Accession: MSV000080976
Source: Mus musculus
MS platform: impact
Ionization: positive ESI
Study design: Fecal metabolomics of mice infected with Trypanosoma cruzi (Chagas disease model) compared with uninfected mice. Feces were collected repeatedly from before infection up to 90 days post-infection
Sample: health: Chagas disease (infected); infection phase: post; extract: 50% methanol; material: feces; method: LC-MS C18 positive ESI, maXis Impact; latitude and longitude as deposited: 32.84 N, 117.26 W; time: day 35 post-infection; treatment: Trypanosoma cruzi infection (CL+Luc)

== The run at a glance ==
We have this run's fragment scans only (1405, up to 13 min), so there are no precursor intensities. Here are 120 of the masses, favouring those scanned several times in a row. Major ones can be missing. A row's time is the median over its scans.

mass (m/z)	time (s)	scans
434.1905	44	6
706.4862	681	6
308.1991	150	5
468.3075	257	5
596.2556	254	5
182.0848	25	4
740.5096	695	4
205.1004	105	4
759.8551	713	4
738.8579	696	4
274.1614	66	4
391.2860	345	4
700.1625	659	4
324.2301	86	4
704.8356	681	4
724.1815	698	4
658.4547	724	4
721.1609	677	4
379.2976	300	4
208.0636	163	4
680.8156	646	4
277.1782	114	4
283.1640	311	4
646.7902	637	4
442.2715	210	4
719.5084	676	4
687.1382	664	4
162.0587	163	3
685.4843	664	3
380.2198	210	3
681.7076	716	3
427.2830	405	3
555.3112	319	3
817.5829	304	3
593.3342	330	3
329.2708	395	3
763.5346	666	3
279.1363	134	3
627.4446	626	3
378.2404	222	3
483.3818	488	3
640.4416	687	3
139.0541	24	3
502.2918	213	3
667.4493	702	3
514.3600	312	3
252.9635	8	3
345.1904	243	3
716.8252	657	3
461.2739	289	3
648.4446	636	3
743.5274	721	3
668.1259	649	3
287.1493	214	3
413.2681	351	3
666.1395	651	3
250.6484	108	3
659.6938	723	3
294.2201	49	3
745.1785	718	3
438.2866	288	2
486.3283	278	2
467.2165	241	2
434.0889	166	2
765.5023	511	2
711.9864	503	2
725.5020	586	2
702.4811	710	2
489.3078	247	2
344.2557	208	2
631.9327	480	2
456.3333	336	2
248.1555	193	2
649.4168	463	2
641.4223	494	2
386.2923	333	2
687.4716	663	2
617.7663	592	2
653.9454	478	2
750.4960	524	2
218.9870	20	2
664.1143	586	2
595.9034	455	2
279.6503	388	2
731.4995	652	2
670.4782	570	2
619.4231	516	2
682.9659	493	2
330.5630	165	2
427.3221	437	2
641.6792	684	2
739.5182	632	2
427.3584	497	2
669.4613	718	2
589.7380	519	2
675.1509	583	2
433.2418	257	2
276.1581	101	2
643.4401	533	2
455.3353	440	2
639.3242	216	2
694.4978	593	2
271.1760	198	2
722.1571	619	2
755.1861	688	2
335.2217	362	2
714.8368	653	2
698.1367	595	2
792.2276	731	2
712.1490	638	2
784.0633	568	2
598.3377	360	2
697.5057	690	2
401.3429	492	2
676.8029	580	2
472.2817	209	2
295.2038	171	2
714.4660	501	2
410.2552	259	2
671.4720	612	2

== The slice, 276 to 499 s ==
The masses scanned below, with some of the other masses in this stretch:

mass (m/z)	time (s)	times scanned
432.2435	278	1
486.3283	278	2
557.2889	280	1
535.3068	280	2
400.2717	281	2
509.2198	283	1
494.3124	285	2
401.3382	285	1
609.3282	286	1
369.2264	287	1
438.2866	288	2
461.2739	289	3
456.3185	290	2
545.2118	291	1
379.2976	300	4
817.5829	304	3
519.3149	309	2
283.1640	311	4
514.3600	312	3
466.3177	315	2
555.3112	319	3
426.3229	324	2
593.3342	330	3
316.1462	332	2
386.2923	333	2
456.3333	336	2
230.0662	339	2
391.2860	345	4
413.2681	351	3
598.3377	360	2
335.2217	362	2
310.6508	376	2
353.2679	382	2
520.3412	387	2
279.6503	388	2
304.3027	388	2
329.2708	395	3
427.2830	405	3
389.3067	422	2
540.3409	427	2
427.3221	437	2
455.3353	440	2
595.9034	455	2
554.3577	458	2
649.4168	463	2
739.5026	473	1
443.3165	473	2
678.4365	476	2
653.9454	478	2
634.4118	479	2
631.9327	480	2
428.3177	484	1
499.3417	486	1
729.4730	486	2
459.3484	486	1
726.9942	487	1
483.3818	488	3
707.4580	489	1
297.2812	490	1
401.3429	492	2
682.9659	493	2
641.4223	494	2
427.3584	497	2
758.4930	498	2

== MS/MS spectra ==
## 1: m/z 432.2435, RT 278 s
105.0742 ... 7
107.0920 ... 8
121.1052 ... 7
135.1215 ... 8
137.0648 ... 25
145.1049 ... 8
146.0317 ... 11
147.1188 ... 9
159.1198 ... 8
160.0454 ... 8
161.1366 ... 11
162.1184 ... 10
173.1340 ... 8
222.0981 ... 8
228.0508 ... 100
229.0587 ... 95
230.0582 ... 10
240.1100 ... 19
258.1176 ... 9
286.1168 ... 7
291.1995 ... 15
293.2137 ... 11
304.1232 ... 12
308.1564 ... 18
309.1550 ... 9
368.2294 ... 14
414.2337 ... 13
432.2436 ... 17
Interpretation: Precursor loses H2O to 414.2337, CH2O2 + H2O to 368.2294. No confident formula. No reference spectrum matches.

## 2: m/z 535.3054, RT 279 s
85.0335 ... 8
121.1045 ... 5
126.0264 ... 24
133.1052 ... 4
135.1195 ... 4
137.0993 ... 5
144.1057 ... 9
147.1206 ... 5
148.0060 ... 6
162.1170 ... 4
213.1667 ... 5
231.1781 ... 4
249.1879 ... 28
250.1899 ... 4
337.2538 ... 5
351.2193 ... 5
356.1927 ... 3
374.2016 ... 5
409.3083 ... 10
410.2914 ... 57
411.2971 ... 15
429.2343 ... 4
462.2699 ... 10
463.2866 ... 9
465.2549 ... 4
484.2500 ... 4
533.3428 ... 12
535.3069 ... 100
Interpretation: Tentative composition C25H47N2O8S+. Confidence 0.64.
Peak formulas, by exact mass:
  535.3069 C25H47N2O8S+ precursor
  465.2549 C22H41O8S+ (C3H6N2 lost)
  429.2343 C22H37O6S+
  409.3083 C23H41N2O4+
  374.2016 C18H32NO5S+
  356.1927 C18H30NO4S+
  351.2193 C20H31O5+
  249.1879 C16H25O2+
  231.1781 C16H23O+
  213.1667 C16H21+
  147.1206 C8H19S+
  133.1052 C7H17S+
  126.0264 C5H6N2S+•
Chance of each structure for C25H46N2O8S [M+H]+:
  C[N+](C)(C)CC(CC(=O)[O-])OC(=O)CCCCCCCC=CCCCCCC(=O)NCCS(=O)(=O)O (in silico): 22%
  other: 78%

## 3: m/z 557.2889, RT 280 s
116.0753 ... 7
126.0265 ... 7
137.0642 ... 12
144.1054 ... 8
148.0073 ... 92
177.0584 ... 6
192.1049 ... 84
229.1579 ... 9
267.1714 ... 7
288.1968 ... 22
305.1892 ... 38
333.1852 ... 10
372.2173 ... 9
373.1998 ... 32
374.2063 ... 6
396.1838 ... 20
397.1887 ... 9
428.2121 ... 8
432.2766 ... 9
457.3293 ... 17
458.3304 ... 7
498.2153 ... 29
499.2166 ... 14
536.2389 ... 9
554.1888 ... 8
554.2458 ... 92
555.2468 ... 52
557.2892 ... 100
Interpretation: Ion C25H46N2NaO8S+, likely [M+Na]+ of C25H46N2O8S; structure open. Another ion of the same compound would help confirm this. Confidence 0.71.
Peak formulas, by exact mass:
  557.2892 C25H46N2NaO8S+ precursor
  498.2153 C22H37NNaO8S+ (C3H9N lost)
  432.2766 C23H39NNaO5+
  396.1838 C18H31NNaO5S+
  333.1852 C13H30N2NaO4S+
  192.1049 C11H14NO2+
  148.0073 C4H6NO3S+
  137.0642 C5H13O2S+

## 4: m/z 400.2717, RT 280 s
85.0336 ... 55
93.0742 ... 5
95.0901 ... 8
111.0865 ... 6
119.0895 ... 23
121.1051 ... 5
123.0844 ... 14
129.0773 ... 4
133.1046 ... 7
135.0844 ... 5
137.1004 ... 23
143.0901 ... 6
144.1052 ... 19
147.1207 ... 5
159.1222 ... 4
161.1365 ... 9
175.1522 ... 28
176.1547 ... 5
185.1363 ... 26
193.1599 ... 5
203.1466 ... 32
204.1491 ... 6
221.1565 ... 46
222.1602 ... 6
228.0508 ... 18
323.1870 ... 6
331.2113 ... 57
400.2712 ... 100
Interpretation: Ion formula C21H38NO6+; adduct and structure open. Much of the strong signal is not assigned to this ion.

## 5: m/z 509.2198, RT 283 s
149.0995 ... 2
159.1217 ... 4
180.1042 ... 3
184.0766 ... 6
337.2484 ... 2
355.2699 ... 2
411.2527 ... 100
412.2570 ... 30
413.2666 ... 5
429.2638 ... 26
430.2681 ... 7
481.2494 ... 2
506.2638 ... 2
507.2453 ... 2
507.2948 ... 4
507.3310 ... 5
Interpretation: Ion C24H38NaO8S+, likely [M+Na]+ of C24H38O8S; structure open. This scan alone may not settle the call. Confidence 0.75.
Peak formulas, by exact mass:
  429.2638 C24H38NaO5+ (SO3 lost)
  411.2527 C24H36NaO4+ (H2O4S lost)

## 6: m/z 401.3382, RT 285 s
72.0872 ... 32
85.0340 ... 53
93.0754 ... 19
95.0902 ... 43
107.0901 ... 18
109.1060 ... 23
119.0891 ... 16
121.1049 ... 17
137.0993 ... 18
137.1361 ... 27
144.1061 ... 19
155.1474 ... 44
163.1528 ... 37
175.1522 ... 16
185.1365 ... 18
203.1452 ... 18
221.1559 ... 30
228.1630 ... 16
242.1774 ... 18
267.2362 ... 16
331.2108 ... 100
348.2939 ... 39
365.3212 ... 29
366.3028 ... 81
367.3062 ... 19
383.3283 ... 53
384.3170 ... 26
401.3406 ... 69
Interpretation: Ion formula C22H45N2O4+; adduct and structure open. This scan alone may not settle the call. Much of the strong signal is not assigned to this ion.

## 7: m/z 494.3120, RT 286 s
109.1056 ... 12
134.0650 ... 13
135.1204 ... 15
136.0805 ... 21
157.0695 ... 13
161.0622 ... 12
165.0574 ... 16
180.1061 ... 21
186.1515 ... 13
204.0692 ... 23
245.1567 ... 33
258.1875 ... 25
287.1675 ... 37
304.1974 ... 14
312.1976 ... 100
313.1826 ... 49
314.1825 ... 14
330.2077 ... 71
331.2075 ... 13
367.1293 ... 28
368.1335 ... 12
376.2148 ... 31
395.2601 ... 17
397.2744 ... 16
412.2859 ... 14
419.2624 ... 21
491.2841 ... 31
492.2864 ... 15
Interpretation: Tentative composition C27H44NO7+. This spectrum alone may not be enough to confirm it. Confidence 0.70.
Peak formulas, by exact mass:
  395.2601 C26H35O3+
  376.2148 C21H30NO5+
  331.2075 C24H27O+
  312.1976 C17H28O5+•
  287.1675 C18H23O3+
  258.1875 C17H24NO+
  245.1567 C16H21O2+
  186.1515 C10H20NO2+
  165.0574 C9H9O3+
  161.0622 C10H9O2+

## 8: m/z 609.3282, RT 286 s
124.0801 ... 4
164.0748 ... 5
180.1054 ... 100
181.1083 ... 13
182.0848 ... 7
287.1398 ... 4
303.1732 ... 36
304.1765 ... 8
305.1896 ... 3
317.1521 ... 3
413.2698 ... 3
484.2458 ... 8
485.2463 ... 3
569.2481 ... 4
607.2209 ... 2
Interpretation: Ion C33H45N4O7+, likely [M+H]+ of C33H44N4O7; structure open.

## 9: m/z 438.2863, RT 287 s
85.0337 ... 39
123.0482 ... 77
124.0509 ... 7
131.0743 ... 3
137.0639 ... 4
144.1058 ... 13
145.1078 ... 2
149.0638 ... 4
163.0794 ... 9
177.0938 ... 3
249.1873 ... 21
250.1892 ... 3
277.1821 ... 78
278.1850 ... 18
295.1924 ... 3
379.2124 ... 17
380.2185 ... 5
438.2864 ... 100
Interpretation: Tentative composition C24H40NO6+. This scan alone may not settle the call.

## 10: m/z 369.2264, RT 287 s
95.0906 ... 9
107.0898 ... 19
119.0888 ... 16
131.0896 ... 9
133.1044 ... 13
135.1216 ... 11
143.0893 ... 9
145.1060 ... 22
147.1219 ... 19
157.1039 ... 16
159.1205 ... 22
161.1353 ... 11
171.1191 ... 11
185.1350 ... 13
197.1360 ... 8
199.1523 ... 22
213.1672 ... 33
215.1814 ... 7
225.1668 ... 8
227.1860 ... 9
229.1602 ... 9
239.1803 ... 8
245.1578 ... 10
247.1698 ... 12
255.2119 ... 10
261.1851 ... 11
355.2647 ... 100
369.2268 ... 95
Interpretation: Ion formula C18H34NaO6+; adduct and structure open. Another ion of the same compound would help confirm this. Much of the strong signal is not assigned to this ion.

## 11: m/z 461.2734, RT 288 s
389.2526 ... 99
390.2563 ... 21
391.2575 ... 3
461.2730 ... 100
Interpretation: Ion C21H42NaO9+, likely [M+Na]+ of C21H42O9; structure open. Confidence 0.78.
Chance of each structure for C21H42O9 [M+Na]+:
  CC(O)COC(C)COC(C)COC(C)COC(C)COC(C)COCCC(=O)O: 24%
  CC(O)COC(C)COC(C)COC(C)COC(C)COC(C)COC(C)C(=O)O (in silico): 11%
  other: 65%

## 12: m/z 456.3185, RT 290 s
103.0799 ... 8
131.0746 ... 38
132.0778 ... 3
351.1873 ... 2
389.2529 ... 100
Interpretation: Comes out with scan 11, and the two masses fit one molecule, C21H42O9, as [M+Na]+ there and [M+NH4]+ here. The ion is then C21H46NO9+.

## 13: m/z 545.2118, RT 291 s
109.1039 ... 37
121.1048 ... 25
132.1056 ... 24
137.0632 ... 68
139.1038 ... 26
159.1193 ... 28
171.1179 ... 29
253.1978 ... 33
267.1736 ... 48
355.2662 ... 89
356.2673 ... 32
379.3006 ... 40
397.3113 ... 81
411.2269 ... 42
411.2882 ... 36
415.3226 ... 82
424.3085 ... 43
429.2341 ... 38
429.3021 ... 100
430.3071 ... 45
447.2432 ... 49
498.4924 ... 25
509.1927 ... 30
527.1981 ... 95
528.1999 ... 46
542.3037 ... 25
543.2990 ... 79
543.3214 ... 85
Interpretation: Precursor loses 2 H2O to 509.1927. No confident formula. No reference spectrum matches.

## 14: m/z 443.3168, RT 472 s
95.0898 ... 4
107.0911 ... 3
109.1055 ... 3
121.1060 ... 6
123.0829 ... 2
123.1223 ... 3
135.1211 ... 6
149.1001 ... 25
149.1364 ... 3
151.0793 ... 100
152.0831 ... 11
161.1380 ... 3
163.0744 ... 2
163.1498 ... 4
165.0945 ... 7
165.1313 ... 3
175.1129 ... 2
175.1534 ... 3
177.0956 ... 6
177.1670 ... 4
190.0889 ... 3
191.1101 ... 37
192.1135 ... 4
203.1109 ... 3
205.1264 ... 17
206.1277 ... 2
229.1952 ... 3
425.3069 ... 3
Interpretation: Tentative composition C28H43O4+. This scan alone may not settle the call. Much of the strong signal is not assigned to this ion.

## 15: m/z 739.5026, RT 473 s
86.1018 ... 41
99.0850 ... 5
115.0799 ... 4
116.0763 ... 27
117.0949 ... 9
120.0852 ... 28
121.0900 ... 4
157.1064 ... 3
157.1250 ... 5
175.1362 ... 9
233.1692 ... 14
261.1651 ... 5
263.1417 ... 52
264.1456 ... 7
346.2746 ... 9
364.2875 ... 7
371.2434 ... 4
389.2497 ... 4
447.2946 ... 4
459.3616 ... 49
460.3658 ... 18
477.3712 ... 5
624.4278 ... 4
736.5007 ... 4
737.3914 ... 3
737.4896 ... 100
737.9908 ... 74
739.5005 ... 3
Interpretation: Ion formula C42H67N4O7+; adduct and structure open. This scan alone may not settle the call.

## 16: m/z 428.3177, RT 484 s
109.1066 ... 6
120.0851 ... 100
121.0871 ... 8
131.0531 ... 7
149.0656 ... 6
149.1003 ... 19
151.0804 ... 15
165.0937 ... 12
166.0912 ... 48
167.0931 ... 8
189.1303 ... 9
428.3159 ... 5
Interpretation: Ion formula C27H42NO3+; adduct and structure open. This scan alone may not settle the call. Much of the strong signal is not assigned to this ion.

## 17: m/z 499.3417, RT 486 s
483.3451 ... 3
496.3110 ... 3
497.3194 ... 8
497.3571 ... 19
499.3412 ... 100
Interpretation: Tentative composition C29H48NaO5+. This scan alone may not settle the call.

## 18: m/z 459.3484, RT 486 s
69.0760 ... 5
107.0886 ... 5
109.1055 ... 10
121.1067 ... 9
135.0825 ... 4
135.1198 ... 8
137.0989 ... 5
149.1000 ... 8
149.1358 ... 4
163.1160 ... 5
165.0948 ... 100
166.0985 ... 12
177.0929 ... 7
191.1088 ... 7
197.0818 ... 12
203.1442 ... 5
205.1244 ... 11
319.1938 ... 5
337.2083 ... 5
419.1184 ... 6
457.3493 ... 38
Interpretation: Ion formula C29H47O4+; adduct and structure open. This scan alone may not settle the call. Much of the strong signal is not assigned to this ion.

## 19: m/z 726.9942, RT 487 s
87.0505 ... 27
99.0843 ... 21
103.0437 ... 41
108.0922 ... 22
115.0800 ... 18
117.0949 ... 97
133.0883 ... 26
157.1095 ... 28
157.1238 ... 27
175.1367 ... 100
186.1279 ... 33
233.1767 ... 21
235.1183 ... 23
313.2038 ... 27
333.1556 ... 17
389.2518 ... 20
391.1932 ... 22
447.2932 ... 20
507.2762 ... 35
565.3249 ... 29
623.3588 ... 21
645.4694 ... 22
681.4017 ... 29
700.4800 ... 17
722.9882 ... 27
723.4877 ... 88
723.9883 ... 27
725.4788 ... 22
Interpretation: No confident formula. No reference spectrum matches.

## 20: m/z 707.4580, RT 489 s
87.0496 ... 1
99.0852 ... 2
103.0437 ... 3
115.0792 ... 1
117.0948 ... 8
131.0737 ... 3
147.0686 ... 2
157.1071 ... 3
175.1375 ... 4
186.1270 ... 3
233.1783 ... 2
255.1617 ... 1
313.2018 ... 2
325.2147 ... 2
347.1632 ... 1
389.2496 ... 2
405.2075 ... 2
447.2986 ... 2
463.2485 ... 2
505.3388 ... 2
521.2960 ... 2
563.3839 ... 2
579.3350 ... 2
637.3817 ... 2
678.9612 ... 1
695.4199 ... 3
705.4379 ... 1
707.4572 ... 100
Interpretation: Tentative composition C34H68NaO13+. This scan alone may not settle the call.

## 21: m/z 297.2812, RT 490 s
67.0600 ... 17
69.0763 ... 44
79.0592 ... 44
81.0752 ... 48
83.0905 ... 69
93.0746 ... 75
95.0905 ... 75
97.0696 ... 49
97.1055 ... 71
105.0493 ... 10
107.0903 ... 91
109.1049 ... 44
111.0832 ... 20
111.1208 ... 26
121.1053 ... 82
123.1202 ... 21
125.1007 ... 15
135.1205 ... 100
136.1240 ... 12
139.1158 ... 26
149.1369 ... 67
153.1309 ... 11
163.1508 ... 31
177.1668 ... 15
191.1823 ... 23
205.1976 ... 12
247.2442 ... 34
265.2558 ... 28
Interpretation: Ion formula C19H37O2+; adduct and structure open. Much of the strong signal is not assigned to this ion.

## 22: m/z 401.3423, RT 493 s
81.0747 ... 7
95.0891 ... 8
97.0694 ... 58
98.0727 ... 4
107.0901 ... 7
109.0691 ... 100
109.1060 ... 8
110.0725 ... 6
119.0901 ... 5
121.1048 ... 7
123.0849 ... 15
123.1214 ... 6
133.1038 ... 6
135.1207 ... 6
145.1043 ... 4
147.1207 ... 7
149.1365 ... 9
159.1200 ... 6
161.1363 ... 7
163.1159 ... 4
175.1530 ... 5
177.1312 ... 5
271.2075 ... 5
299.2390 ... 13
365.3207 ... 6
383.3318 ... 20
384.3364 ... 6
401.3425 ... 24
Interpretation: Ion C27H45O2+, likely [M+H]+ of C27H44O2; structure open. Much of the strong signal is not assigned to this ion.

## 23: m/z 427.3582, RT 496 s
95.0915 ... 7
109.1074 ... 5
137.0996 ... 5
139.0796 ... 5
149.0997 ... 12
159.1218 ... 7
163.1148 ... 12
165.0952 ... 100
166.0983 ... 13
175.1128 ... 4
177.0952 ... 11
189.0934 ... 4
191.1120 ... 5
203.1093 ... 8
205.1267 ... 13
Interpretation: Ion formula C29H47O2+; adduct and structure open. This scan alone may not settle the call. Much of the strong signal is not assigned to this ion.

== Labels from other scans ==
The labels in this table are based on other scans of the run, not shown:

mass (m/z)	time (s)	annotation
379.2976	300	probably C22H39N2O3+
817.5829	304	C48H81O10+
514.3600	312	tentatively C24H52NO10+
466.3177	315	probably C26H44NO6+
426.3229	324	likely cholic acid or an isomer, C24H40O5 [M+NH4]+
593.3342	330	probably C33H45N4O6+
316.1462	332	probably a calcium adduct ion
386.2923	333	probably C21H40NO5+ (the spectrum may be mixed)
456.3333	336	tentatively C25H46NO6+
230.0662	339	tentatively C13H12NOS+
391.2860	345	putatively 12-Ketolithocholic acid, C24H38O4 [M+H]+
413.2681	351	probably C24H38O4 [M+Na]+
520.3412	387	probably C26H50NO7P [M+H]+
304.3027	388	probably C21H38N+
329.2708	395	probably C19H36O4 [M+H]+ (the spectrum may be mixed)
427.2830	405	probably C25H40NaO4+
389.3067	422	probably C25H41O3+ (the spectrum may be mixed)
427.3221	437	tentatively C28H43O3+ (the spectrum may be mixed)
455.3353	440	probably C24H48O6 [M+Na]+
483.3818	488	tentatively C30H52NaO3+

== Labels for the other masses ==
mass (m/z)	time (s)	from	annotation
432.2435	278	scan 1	unknown
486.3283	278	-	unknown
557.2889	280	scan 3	probably C25H46N2O8S [M+Na]+
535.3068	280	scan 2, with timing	probably [M+H]+ of the molecule that gives 557.2889 (C25H46N2O8S)
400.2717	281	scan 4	probably C21H38NO6+ (the spectrum may be mixed)
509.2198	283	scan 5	probably C24H38O8S [M+Na]+
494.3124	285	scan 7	tentatively C27H44NO7+
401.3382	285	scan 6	probably C22H45N2O4+ (the spectrum may be mixed)
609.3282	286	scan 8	probably C33H44N4O7 [M+H]+
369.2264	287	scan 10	probably C18H34NaO6+ (the spectrum may be mixed)
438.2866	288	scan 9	tentatively C24H40NO6+
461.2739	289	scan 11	probably C21H42O9 [M+Na]+
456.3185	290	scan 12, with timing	probably [M+NH4]+ of the molecule that gives 461.2739 (C21H42O9)
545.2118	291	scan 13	unknown
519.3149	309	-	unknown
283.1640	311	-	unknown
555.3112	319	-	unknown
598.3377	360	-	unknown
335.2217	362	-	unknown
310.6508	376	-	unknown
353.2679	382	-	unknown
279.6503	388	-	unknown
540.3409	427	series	probably an ethoxylated polymer, one of a series 44.026 Da apart in neutral mass
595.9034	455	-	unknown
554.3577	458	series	probably an ethoxylated polymer, one of a series 44.026 Da apart in neutral mass
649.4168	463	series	probably an ethoxylated polymer, one of a series 44.026 Da apart in neutral mass
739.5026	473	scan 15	probably C42H67N4O7+
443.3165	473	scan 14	tentatively C28H43O4+ (the spectrum may be mixed)
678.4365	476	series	probably an ethoxylated polymer, one of a series 44.026 Da apart in neutral mass
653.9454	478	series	probably an ethoxylated polymer, one of a series 44.026 Da apart in neutral mass
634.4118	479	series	probably an ethoxylated polymer, one of a series 44.026 Da apart in neutral mass
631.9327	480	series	probably an ethoxylated polymer, one of a series 44.026 Da apart in neutral mass
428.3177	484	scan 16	probably C27H42NO3+ (the spectrum may be mixed)
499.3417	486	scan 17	tentatively C29H48NaO5+
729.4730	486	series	probably an ethoxylated polymer, one of a series 44.026 Da apart in neutral mass
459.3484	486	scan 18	probably C29H47O4+ (the spectrum may be mixed)
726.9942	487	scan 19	unknown
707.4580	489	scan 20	tentatively C34H68NaO13+, in a PEG-type series, so probably a contaminant
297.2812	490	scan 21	probably C19H37O2+ (the spectrum may be mixed)
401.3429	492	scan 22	probably C27H44O2 [M+H]+ (the spectrum may be mixed)
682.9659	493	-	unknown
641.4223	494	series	probably an ethoxylated polymer, one of a series 44.026 Da apart in neutral mass
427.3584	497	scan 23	probably C29H47O2+ (the spectrum may be mixed)
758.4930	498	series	probably an ethoxylated polymer, one of a series 44.026 Da apart in neutral mass

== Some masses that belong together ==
- At 280 s, 2 masses probably come from one molecule, C25H46N2O8S: 557.2889 [M+Na]+ and 535.3068 [M+H]+.
- At 289 s, 2 masses probably come from one molecule, C21H42O9: 461.2739 [M+Na]+ and 456.3185 [M+NH4]+.